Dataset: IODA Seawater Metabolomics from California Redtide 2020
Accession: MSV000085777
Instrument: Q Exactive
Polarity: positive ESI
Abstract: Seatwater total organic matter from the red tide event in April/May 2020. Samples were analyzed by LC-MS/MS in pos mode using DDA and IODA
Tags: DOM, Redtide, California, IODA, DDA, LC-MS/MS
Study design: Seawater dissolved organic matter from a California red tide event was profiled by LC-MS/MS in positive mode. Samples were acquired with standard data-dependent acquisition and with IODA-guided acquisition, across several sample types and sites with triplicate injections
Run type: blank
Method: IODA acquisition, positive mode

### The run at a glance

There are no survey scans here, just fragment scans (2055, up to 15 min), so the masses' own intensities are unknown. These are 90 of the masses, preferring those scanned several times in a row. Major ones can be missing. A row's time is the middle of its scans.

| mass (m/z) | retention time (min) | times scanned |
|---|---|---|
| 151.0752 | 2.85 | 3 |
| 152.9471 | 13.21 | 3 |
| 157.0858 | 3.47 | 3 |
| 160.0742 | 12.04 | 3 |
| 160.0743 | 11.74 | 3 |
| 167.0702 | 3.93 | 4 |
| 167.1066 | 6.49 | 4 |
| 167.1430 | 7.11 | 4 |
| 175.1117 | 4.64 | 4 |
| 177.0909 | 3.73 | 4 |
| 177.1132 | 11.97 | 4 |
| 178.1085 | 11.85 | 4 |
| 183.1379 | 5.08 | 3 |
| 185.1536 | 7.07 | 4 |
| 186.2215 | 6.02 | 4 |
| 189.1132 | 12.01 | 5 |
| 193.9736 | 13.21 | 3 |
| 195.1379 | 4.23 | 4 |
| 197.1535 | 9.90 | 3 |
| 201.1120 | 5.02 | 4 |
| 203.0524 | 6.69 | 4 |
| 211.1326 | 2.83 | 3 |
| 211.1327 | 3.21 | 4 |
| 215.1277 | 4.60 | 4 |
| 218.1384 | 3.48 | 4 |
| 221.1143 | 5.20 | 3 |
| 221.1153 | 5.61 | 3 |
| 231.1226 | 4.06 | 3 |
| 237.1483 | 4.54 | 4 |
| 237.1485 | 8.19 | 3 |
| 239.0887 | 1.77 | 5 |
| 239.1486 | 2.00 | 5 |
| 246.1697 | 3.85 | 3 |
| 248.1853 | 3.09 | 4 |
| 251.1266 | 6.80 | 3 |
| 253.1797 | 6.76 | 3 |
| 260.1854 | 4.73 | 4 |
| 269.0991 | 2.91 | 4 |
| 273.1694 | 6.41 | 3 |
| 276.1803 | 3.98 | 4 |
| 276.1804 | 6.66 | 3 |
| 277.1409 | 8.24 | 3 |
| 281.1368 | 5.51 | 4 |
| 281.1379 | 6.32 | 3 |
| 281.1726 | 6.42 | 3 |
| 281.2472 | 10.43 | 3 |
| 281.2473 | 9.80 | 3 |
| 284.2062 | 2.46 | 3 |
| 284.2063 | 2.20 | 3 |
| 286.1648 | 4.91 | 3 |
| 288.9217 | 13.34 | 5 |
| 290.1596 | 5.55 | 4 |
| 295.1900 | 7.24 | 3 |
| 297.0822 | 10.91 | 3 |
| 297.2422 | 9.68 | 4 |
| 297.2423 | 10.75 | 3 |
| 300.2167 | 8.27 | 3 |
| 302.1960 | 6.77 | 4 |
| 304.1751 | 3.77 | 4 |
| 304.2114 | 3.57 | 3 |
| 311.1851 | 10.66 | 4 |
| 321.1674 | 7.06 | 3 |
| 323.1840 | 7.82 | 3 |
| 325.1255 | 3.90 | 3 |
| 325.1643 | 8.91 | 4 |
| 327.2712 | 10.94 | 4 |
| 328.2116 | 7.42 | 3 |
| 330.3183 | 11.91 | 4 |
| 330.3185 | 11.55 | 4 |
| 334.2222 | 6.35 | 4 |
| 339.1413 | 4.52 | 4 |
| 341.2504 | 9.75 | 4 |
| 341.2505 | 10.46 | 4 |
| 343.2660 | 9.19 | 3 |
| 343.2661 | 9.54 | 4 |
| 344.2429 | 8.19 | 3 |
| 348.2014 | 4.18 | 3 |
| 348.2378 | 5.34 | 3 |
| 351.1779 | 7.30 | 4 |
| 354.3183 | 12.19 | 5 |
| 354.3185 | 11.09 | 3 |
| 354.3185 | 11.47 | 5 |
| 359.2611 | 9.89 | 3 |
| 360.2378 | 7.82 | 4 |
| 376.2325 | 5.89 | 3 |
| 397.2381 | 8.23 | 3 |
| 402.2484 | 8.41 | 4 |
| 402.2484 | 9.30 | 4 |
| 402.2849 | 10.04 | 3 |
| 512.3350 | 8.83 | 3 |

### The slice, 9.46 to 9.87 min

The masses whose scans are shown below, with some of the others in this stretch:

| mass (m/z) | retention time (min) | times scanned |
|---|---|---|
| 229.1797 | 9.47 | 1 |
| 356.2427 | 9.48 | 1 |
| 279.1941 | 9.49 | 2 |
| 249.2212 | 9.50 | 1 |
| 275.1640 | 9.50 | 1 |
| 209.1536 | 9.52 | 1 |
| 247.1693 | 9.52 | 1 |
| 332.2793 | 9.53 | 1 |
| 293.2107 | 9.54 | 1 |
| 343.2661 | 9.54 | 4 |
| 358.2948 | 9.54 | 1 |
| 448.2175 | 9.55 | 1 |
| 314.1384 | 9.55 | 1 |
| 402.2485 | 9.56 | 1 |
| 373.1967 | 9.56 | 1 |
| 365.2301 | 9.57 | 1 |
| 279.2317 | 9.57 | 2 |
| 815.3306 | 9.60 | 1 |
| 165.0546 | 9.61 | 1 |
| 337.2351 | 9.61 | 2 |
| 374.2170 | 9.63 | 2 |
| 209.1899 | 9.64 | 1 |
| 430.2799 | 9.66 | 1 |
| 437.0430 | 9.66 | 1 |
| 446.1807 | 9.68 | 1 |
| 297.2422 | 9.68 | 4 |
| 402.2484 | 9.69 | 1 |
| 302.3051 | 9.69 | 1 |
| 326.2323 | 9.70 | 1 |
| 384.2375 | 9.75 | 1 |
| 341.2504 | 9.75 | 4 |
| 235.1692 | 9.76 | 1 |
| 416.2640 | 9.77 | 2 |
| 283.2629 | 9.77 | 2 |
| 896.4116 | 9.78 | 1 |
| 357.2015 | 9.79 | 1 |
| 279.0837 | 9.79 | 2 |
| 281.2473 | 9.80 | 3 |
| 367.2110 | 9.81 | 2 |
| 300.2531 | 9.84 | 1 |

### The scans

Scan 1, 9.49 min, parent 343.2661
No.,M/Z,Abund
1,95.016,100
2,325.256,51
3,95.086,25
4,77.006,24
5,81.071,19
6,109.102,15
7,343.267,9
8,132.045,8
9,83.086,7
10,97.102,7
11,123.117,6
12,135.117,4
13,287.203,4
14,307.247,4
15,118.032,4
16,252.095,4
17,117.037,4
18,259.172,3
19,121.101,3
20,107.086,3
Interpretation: C20H39O2S+; most likely C20H38O2S as [M+H]+. No structure assigned.
Structure candidates for C20H38O2S [M+H]+, most likely first:
0.18 CCCCCC=CCC=CCCCCCCCCS(=O)CCO (in silico)
0.82 something else
Peak assignments:
77.006 C2H5OS+
81.071 C6H9+
83.086 C6H11+
95.016 C2H7O2S+
95.086 C7H11+
97.102 C7H13+
109.102 C8H13+
123.117 C9H15+
135.117 C10H15+
307.247 C20H35S+ (loss of 2 H2O)
325.256 C20H37OS+ (loss of H2O)
343.267 C20H39O2S+ precursor

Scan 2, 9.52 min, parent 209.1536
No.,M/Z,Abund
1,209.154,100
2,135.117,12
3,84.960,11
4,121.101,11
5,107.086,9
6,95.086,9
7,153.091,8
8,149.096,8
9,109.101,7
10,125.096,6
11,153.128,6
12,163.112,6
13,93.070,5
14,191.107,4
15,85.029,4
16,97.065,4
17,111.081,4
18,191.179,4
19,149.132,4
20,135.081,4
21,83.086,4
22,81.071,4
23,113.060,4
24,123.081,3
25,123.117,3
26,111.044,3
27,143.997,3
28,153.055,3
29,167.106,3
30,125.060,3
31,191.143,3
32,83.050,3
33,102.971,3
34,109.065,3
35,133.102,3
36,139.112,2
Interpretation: Ion formula C13H21O2+; adduct and structure open.
Peak assignments:
81.071 C6H9+ (loss of C7H12O2)
83.050 C5H7O+ (loss of C8H14O)
83.086 C6H11+ (loss of C7H10O2)
85.029 C4H5O2+ (loss of C9H16)
93.070 C7H9+ (loss of C6H12O2)
95.086 C7H11+ (loss of C6H10O2)
97.065 C6H9O+ (loss of C7H12O)
107.086 C8H11+ (loss of C5H10O2)
109.065 C7H9O+ (loss of C6H12O)
109.101 C8H13+ (loss of C5H8O2)
111.044 C6H7O2+ (loss of C7H14)
111.081 C7H11O+ (loss of C6H10O)
113.060 C6H9O2+ (loss of C7H12)
123.117 C9H15+ (loss of C4H6O2)
125.060 C7H9O2+ (loss of C6H12)
125.096 C8H13O+ (loss of C5H8O)
135.117 C10H15+ (loss of C3H6O2)
139.112 C9H15O+ (loss of C4H6O)
149.096 C10H13O+ (loss of C3H8O)
149.132 C11H17+ (loss of C2H4O2)
153.091 C9H13O2+ (loss of C4H8)
153.128 C10H17O+ (loss of C3H4O)
163.112 C11H15O+ (loss of C2H6O)
167.106 C10H15O2+ (loss of C3H6)
191.143 C13H19O+ (loss of H2O)
209.154 C13H21O2+ precursor

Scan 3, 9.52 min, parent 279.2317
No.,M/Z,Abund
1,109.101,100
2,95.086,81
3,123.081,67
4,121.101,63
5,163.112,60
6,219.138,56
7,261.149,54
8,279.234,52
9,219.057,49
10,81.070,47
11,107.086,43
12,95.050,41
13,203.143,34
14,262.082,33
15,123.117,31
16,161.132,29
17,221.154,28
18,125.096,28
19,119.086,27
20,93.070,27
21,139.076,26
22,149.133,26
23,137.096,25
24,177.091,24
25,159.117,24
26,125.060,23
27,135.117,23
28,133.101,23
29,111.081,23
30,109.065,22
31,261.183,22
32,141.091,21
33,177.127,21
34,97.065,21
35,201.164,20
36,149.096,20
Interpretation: Ion formula C18H31O2+; adduct and structure open.
Peak assignments:
81.070 C6H9+ (loss of C12H22O2)
93.070 C7H9+ (loss of C11H22O2)
95.050 C6H7O+ (loss of C12H24O)
95.086 C7H11+ (loss of C11H20O2)
97.065 C6H9O+ (loss of C12H22O)
107.086 C8H11+ (loss of C10H20O2)
109.065 C7H9O+ (loss of C11H22O)
109.101 C8H13+ (loss of C10H18O2)
111.081 C7H11O+ (loss of C11H20O)
119.086 C9H11+ (loss of C9H20O2)
123.117 C9H15+ (loss of C9H16O2)
125.060 C7H9O2+ (loss of C11H22)
125.096 C8H13O+ (loss of C10H18O)
135.117 C10H15+ (loss of C8H16O2)
139.076 C8H11O2+ (loss of C10H20)
141.091 C8H13O2+ (loss of C10H18)
149.096 C10H13O+ (loss of C8H18O)
149.133 C11H17+ (loss of C7H14O2)
161.132 C12H17+ (loss of C6H14O2)
163.112 C11H15O+ (loss of C7H16O)
177.127 C12H17O+ (loss of C6H14O)
201.164 C15H21+
221.154 C14H21O2+ (loss of C4H10)
279.234 C18H31O2+ precursor

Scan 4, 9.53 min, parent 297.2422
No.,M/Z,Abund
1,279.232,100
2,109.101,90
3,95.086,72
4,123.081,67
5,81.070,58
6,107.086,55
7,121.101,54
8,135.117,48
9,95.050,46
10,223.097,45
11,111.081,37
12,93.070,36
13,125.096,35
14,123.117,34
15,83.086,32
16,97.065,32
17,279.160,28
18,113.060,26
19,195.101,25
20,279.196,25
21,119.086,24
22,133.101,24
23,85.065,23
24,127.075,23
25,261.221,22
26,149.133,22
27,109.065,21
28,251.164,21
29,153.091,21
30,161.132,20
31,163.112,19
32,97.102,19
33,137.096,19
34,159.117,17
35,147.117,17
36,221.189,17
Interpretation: Ion formula C18H33O3+; adduct and structure open.
Peak assignments:
81.070 C6H9+
83.086 C6H11+
85.065 C5H9O+
93.070 C7H9+
95.050 C6H7O+
95.086 C7H11+
97.065 C6H9O+
97.102 C7H13+
107.086 C8H11+ (loss of C10H22O3)
109.065 C7H9O+ (loss of C11H24O2)
109.101 C8H13+ (loss of C10H20O3)
111.081 C7H11O+ (loss of C11H22O2)
113.060 C6H9O2+ (loss of C12H24O)
119.086 C9H11+
123.117 C9H15+ (loss of C9H18O3)
125.096 C8H13O+ (loss of C10H20O2)
127.075 C7H11O2+ (loss of C11H22O)
135.117 C10H15+ (loss of C8H18O3)
147.117 C11H15+
149.133 C11H17+ (loss of C7H16O3)
153.091 C9H13O2+ (loss of C9H20O)
159.117 C12H15+
161.132 C12H17+
163.112 C11H15O+
279.232 C18H31O2+ (loss of H2O)

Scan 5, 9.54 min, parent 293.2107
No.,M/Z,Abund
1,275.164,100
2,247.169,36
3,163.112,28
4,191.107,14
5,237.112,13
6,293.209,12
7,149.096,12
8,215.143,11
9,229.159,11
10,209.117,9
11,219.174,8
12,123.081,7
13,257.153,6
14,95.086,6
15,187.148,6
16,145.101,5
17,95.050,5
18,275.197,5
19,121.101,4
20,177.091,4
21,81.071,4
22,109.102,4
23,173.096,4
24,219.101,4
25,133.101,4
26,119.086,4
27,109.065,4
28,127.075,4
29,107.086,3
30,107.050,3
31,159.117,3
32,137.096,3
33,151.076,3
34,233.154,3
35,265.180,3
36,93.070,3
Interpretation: Ion formula C18H29O3+; adduct and structure open.

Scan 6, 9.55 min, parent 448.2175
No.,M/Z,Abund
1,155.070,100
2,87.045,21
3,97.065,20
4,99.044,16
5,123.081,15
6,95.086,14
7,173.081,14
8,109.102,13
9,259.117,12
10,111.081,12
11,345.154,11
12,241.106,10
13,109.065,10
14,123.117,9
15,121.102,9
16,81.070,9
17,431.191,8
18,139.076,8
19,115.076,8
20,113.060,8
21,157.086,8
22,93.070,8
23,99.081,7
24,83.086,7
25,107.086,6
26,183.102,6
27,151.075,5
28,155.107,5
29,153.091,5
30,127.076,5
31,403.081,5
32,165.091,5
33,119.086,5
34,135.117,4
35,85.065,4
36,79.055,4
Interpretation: Level 4: C20H30O10 | [M+NH4]+.
Peak assignments:
79.055 C6H7+
81.070 C6H9+
83.086 C6H11+
85.065 C5H9O+
87.045 C4H7O2+
93.070 C7H9+
95.086 C7H11+
97.065 C6H9O+
99.044 C5H7O2+
99.081 C6H11O+
107.086 C8H11+
109.065 C7H9O+
109.102 C8H13+
111.081 C7H11O+
113.060 C6H9O2+
115.076 C6H11O2+
119.086 C9H11+
123.117 C9H15+
127.076 C7H11O2+
135.117 C10H15+
139.076 C8H11O2+
151.075 C9H11O2+
153.091 C9H13O2+
155.070 C8H11O3+
155.107 C9H15O2+
157.086 C8H13O3+
165.091 C10H13O2+
173.081 C8H13O4+
183.102 C10H15O3+
345.154 C16H25O8+ (loss of C4H9NO2)
431.191 C20H31O10+ (loss of NH3)

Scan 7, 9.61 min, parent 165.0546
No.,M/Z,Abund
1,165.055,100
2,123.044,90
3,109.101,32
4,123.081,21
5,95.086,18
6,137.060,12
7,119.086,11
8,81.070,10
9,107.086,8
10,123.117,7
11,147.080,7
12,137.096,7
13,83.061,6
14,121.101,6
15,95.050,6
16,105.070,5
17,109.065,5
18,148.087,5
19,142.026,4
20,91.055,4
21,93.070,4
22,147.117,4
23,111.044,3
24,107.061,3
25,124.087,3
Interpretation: Best ion formula, uncertain: C9H9O3+.
Peak assignments:
81.070 C6H9+ (loss of C3O3)
91.055 C7H7+ (loss of C2H2O3)
93.070 C7H9+ (loss of C2O3)
95.050 C6H7O+ (loss of C3H2O2)
109.065 C7H9O+ (loss of C2O2)
123.044 C7H7O2+ (loss of C2H2O)
137.060 C8H9O2+ (loss of CO)
165.055 C9H9O3+ precursor

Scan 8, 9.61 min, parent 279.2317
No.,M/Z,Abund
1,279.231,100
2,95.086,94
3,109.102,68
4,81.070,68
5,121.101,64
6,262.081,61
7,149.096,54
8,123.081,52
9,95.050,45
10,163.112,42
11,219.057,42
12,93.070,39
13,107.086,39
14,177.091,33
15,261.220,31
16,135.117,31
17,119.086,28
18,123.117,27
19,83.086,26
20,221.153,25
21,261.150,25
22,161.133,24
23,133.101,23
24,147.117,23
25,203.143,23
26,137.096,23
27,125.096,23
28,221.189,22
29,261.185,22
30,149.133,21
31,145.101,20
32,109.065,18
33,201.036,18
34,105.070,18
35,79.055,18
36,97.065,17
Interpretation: Ion formula C18H31O2+; adduct and structure open.
Peak assignments:
79.055 C6H7+
81.070 C6H9+ (loss of C12H22O2)
83.086 C6H11+ (loss of C12H20O2)
93.070 C7H9+ (loss of C11H22O2)
95.050 C6H7O+ (loss of C12H24O)
95.086 C7H11+ (loss of C11H20O2)
97.065 C6H9O+ (loss of C12H22O)
105.070 C8H9+ (loss of C10H22O2)
107.086 C8H11+ (loss of C10H20O2)
109.065 C7H9O+ (loss of C11H22O)
109.102 C8H13+ (loss of C10H18O2)
119.086 C9H11+ (loss of C9H20O2)
123.117 C9H15+ (loss of C9H16O2)
125.096 C8H13O+ (loss of C10H18O)
135.117 C10H15+ (loss of C8H16O2)
145.101 C11H13+
147.117 C11H15+ (loss of C7H16O2)
149.096 C10H13O+ (loss of C8H18O)
149.133 C11H17+ (loss of C7H14O2)
161.133 C12H17+ (loss of C6H14O2)
163.112 C11H15O+ (loss of C7H16O)
279.231 C18H31O2+ precursor

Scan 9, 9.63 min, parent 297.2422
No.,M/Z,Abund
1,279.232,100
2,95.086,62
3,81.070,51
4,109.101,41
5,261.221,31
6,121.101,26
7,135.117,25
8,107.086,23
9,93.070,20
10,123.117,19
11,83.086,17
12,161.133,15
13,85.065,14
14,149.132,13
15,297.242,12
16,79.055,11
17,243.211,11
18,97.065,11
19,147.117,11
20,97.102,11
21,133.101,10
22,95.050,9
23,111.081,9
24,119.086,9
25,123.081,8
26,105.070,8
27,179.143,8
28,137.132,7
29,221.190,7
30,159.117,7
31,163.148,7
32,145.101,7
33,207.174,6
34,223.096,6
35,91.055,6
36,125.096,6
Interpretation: Ion formula C18H33O3+; adduct and structure open.
Peak assignments:
79.055 C6H7+
81.070 C6H9+
83.086 C6H11+
85.065 C5H9O+
91.055 C7H7+
93.070 C7H9+
95.050 C6H7O+
95.086 C7H11+
97.065 C6H9O+
97.102 C7H13+
105.070 C8H9+
107.086 C8H11+ (loss of C10H22O3)
109.101 C8H13+ (loss of C10H20O3)
111.081 C7H11O+ (loss of C11H22O2)
119.086 C9H11+
123.117 C9H15+ (loss of C9H18O3)
125.096 C8H13O+ (loss of C10H20O2)
135.117 C10H15+ (loss of C8H18O3)
137.132 C10H17+ (loss of C8H16O3)
145.101 C11H13+
147.117 C11H15+
149.132 C11H17+ (loss of C7H16O3)
159.117 C12H15+
161.133 C12H17+
163.148 C12H19+ (loss of C6H14O3)
179.143 C12H19O+ (loss of C6H14O2)
207.174 C14H23O+ (loss of C4H10O2)
221.190 C15H25O+ (loss of C3H8O2)
243.211 C18H27+ (loss of 3 H2O)
261.221 C18H29O+ (loss of 2 H2O)
279.232 C18H31O2+ (loss of H2O)
297.242 C18H33O3+ precursor

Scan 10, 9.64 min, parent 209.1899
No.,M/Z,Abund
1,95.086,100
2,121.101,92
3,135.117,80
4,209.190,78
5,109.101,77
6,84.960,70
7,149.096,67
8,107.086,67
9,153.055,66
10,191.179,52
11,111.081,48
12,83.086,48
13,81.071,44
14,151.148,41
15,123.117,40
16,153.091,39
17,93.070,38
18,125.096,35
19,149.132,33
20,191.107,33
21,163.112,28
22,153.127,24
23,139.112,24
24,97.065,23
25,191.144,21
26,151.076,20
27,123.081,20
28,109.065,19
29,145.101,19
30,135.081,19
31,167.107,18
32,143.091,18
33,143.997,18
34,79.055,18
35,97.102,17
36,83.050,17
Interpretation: Ion formula C14H25O+; adduct and structure open.
Peak assignments:
79.055 C6H7+ (loss of C8H18O)
81.071 C6H9+ (loss of C8H16O)
83.050 C5H7O+ (loss of C9H18)
83.086 C6H11+ (loss of C8H14O)
93.070 C7H9+ (loss of C7H16O)
95.086 C7H11+ (loss of C7H14O)
97.065 C6H9O+ (loss of C8H16)
97.102 C7H13+ (loss of C7H12O)
107.086 C8H11+ (loss of C6H14O)
109.065 C7H9O+ (loss of C7H16)
109.101 C8H13+ (loss of C6H12O)
111.081 C7H11O+ (loss of C7H14)
123.117 C9H15+ (loss of C5H10O)
125.096 C8H13O+ (loss of C6H12)
135.117 C10H15+ (loss of C4H10O)
139.112 C9H15O+ (loss of C5H10)
149.132 C11H17+ (loss of C3H8O)
151.148 C11H19+ (loss of C3H6O)
153.127 C10H17O+ (loss of C4H8)
191.179 C14H23+ (loss of H2O)
209.190 C14H25O+ precursor

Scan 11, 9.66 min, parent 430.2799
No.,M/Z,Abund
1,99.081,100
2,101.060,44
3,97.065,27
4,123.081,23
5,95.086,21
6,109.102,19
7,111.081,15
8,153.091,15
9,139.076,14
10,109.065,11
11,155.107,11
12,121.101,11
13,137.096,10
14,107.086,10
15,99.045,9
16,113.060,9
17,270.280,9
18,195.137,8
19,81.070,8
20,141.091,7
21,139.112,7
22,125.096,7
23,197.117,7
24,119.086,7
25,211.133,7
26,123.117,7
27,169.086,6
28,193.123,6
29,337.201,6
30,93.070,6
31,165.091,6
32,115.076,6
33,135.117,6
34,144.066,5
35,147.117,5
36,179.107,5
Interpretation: C22H40NO7+; most likely C22H36O7 as [M+NH4]+. No structure assigned.
Peak assignments:
81.070 C6H9+
93.070 C7H9+
95.086 C7H11+
97.065 C6H9O+
99.045 C5H7O2+
99.081 C6H11O+
101.060 C5H9O2+
107.086 C8H11+
109.065 C7H9O+
109.102 C8H13+
111.081 C7H11O+
113.060 C6H9O2+
115.076 C6H11O2+
119.086 C9H11+
123.117 C9H15+
125.096 C8H13O+
135.117 C10H15+
139.076 C8H11O2+
139.112 C9H15O+
141.091 C8H13O2+
147.117 C11H15+
153.091 C9H13O2+
155.107 C9H15O2+
165.091 C10H13O2+
169.086 C9H13O3+
179.107 C11H15O2+
193.123 C12H17O2+
197.117 C11H17O3+
211.133 C12H19O3+
270.280 C17H36NO+ (loss of C5H4O6)
337.201 C19H29O5+

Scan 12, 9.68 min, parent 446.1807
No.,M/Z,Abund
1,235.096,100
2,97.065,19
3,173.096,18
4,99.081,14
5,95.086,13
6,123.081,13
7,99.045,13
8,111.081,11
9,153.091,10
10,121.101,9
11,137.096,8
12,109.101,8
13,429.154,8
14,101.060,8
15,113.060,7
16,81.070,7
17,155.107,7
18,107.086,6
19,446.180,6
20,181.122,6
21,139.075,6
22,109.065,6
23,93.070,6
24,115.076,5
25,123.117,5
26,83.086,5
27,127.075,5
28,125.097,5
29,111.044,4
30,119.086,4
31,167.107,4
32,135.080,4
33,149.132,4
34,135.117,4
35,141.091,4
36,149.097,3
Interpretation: Best ion formula, uncertain: C23H28NO8+.
Peak assignments:
81.070 C6H9+
83.086 C6H11+
93.070 C7H9+
95.086 C7H11+
97.065 C6H9O+
99.045 C5H7O2+
99.081 C6H11O+
101.060 C5H9O2+
107.086 C8H11+
109.065 C7H9O+
109.101 C8H13+
111.044 C6H7O2+
111.081 C7H11O+
113.060 C6H9O2+
115.076 C6H11O2+
119.086 C9H11+
123.117 C9H15+
125.097 C8H13O+
127.075 C7H11O2+
139.075 C8H11O2+
153.091 C9H13O2+
155.107 C9H15O2+
173.096 C12H13O+
181.122 C11H17O2+
235.096 C13H15O4+
429.154 C23H25O8+ (loss of NH3)
446.180 C23H28NO8+ precursor

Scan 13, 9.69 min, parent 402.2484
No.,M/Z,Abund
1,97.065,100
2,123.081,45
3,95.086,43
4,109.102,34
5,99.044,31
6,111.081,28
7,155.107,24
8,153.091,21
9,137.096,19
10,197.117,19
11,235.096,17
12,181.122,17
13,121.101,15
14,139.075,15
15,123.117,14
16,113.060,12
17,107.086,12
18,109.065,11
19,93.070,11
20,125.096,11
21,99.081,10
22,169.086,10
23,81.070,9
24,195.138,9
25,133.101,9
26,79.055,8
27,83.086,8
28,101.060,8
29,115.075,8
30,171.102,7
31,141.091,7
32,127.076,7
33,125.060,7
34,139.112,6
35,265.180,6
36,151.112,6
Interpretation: Best ion formula, uncertain: C20H36NO7+.
Peak assignments:
79.055 C6H7+
81.070 C6H9+
83.086 C6H11+
93.070 C7H9+
95.086 C7H11+
97.065 C6H9O+
99.044 C5H7O2+
99.081 C6H11O+
101.060 C5H9O2+
107.086 C8H11+
109.065 C7H9O+
109.102 C8H13+
111.081 C7H11O+
113.060 C6H9O2+
115.075 C6H11O2+
123.117 C9H15+
125.060 C7H9O2+
125.096 C8H13O+
127.076 C7H11O2+
139.075 C8H11O2+
139.112 C9H15O+
141.091 C8H13O2+
151.112 C10H15O+
153.091 C9H13O2+
155.107 C9H15O2+
169.086 C9H13O3+
171.102 C9H15O3+
181.122 C11H17O2+
195.138 C12H19O2+
197.117 C11H17O3+
265.180 C16H25O3+ (loss of C4H11NO4)

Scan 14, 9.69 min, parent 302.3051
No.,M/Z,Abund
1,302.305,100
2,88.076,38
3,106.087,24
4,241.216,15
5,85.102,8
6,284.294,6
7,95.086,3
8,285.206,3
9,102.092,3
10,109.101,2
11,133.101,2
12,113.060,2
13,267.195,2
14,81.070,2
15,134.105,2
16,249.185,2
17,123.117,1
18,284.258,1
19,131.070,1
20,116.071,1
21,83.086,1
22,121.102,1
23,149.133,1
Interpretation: Ion formula C18H40NO2+; adduct and structure open.
Peak assignments:
81.070 C6H9+
85.102 C6H13+
88.076 C4H10NO+
95.086 C7H11+
102.092 C5H12NO+
106.087 C4H12NO2+ (loss of C14H28)
109.101 C8H13+
302.305 C18H40NO2+ precursor

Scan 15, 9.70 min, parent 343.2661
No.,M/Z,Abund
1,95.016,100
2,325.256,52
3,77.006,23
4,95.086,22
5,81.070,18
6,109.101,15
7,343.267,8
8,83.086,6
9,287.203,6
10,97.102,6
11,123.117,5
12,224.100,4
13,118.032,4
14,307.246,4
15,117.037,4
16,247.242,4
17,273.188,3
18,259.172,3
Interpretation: C20H39O2S+; most likely C20H38O2S as [M+H]+. No structure assigned.
Structure candidates for C20H38O2S [M+H]+, most likely first:
0.18 CCCCCC=CCC=CCCCCCCCCS(=O)CCO (in silico)
0.82 something else
Peak assignments:
77.006 C2H5OS+
81.070 C6H9+
83.086 C6H11+
95.016 C2H7O2S+
95.086 C7H11+
97.102 C7H13+
109.101 C8H13+
123.117 C9H15+
325.256 C20H37OS+ (loss of H2O)
343.267 C20H39O2S+ precursor

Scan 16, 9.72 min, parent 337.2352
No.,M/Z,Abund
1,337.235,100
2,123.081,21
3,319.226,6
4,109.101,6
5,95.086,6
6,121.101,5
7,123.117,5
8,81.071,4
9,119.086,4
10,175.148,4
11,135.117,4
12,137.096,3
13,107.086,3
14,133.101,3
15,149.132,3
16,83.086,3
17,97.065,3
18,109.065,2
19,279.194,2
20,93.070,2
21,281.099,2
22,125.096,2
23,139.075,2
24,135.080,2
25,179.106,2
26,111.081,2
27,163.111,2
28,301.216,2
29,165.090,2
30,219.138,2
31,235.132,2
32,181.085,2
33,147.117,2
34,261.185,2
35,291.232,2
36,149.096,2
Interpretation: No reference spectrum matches. Tentative formulas, best first: C18H34NaO4+ 0.28. Neutral losses: H2O to 319.226. Small ions: 135.117 C10H15+, 123.117 C9H15+, 119.086 C9H11+, 111.081 C7H11O+, 109.101 C8H13+, 109.065 C7H9O+, 107.086 C8H11+, 97.065 C6H9O+, 95.086 C7H11+, 93.070 C7H9+, 83.086 C6H11+, 81.071 C6H9+.

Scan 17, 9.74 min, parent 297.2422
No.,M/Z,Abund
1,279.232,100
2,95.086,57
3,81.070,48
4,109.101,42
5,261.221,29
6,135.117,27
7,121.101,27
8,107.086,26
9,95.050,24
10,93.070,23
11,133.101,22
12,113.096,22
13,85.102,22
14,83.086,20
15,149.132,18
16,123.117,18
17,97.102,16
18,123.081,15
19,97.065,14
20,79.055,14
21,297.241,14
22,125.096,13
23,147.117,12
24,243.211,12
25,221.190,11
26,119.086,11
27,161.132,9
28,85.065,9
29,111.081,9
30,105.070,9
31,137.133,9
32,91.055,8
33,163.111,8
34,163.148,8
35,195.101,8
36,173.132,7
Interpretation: Ion formula C18H33O3+; adduct and structure open.
Peak assignments:
79.055 C6H7+
81.070 C6H9+
83.086 C6H11+
85.065 C5H9O+
85.102 C6H13+
91.055 C7H7+
93.070 C7H9+
95.050 C6H7O+
95.086 C7H11+
97.065 C6H9O+
97.102 C7H13+
105.070 C8H9+
107.086 C8H11+ (loss of C10H22O3)
109.101 C8H13+ (loss of C10H20O3)
111.081 C7H11O+ (loss of C11H22O2)
113.096 C7H13O+ (loss of C11H20O2)
119.086 C9H11+
123.117 C9H15+ (loss of C9H18O3)
125.096 C8H13O+ (loss of C10H20O2)
135.117 C10H15+ (loss of C8H18O3)
137.133 C10H17+ (loss of C8H16O3)
147.117 C11H15+
149.132 C11H17+ (loss of C7H16O3)
161.132 C12H17+
163.111 C11H15O+
163.148 C12H19+ (loss of C6H14O3)
221.190 C15H25O+ (loss of C3H8O2)
243.211 C18H27+ (loss of 3 H2O)
279.232 C18H31O2+ (loss of H2O)
297.241 C18H33O3+ precursor

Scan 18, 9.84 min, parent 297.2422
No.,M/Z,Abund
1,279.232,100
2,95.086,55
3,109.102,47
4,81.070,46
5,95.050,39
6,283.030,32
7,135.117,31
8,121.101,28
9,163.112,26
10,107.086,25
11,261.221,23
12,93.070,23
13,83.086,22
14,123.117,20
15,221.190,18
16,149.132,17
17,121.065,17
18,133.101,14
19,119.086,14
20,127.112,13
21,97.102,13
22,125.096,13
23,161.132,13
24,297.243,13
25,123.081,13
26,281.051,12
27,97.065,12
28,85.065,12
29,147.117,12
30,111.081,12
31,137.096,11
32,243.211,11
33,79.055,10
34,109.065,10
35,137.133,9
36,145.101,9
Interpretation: Ion formula C18H33O3+; adduct and structure open.
Peak assignments:
79.055 C6H7+
81.070 C6H9+
83.086 C6H11+
85.065 C5H9O+
93.070 C7H9+
95.050 C6H7O+
95.086 C7H11+
97.065 C6H9O+
97.102 C7H13+
107.086 C8H11+ (loss of C10H22O3)
109.065 C7H9O+ (loss of C11H24O2)
109.102 C8H13+ (loss of C10H20O3)
111.081 C7H11O+ (loss of C11H22O2)
119.086 C9H11+
121.065 C8H9O+
123.117 C9H15+ (loss of C9H18O3)
125.096 C8H13O+ (loss of C10H20O2)
127.112 C8H15O+ (loss of C10H18O2)
135.117 C10H15+ (loss of C8H18O3)
137.133 C10H17+ (loss of C8H16O3)
145.101 C11H13+
147.117 C11H15+
149.132 C11H17+ (loss of C7H16O3)
161.132 C12H17+
163.112 C11H15O+
221.190 C15H25O+ (loss of C3H8O2)
243.211 C18H27+ (loss of 3 H2O)
261.221 C18H29O+ (loss of 2 H2O)
279.232 C18H31O2+ (loss of H2O)
297.243 C18H33O3+ precursor

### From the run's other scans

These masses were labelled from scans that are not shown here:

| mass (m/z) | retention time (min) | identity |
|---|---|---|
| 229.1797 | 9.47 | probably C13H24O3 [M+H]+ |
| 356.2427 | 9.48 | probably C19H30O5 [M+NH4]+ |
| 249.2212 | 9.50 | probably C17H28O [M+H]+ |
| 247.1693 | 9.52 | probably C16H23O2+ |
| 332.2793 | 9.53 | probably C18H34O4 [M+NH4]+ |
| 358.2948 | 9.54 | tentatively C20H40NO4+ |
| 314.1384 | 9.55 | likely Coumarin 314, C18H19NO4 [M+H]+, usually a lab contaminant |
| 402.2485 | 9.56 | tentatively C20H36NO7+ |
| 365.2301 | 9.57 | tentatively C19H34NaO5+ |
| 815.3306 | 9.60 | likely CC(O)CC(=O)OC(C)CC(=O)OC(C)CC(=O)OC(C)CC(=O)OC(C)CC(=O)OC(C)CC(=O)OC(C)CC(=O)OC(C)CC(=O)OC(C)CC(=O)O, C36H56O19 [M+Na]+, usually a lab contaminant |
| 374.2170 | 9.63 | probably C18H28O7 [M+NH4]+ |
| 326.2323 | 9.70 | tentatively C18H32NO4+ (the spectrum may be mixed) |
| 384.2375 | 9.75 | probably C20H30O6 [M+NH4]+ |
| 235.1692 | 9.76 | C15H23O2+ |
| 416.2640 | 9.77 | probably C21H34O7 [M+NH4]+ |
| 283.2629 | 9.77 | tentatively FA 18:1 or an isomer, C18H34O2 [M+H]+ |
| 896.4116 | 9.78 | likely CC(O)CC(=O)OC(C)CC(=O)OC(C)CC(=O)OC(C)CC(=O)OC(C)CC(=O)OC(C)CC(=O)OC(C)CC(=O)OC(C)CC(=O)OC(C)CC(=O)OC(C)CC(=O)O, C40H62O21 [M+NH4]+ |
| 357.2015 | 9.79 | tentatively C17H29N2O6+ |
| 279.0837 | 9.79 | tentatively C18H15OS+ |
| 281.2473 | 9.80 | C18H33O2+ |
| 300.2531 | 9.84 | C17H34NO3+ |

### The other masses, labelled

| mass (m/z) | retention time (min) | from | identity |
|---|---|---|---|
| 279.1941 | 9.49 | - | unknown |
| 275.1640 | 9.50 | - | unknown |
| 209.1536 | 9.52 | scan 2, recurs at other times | C13H21O2+ (perhaps background, or a peak's tail) |
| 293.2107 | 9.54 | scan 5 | probably C18H29O3+ |
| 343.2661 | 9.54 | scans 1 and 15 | probably C20H38O2S [M+H]+ |
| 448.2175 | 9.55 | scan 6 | probably C20H30O10 [M+NH4]+ |
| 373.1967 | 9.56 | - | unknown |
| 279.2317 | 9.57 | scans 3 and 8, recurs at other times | C18H31O2+ (perhaps background, or a peak's tail) |
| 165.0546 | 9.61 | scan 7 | tentatively C9H9O3+ |
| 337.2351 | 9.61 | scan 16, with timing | probably [M+Na]+ of the molecule that gives 332.2793 (C18H34O4) |
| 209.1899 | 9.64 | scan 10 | C14H25O+ |
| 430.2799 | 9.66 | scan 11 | probably C22H36O7 [M+NH4]+ |
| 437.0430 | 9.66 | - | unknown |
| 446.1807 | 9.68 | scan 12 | tentatively C23H28NO8+ |
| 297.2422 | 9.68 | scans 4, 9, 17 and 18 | C18H33O3+ |
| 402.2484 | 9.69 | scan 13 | tentatively C20H36NO7+ |
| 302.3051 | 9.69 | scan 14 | C18H40NO2+ |
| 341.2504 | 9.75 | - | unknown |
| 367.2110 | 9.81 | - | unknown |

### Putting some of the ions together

- At 9.53 min, 2 masses probably come from one molecule, C18H34O4: 332.2793 [M+NH4]+ and 337.2351 [M+Na]+.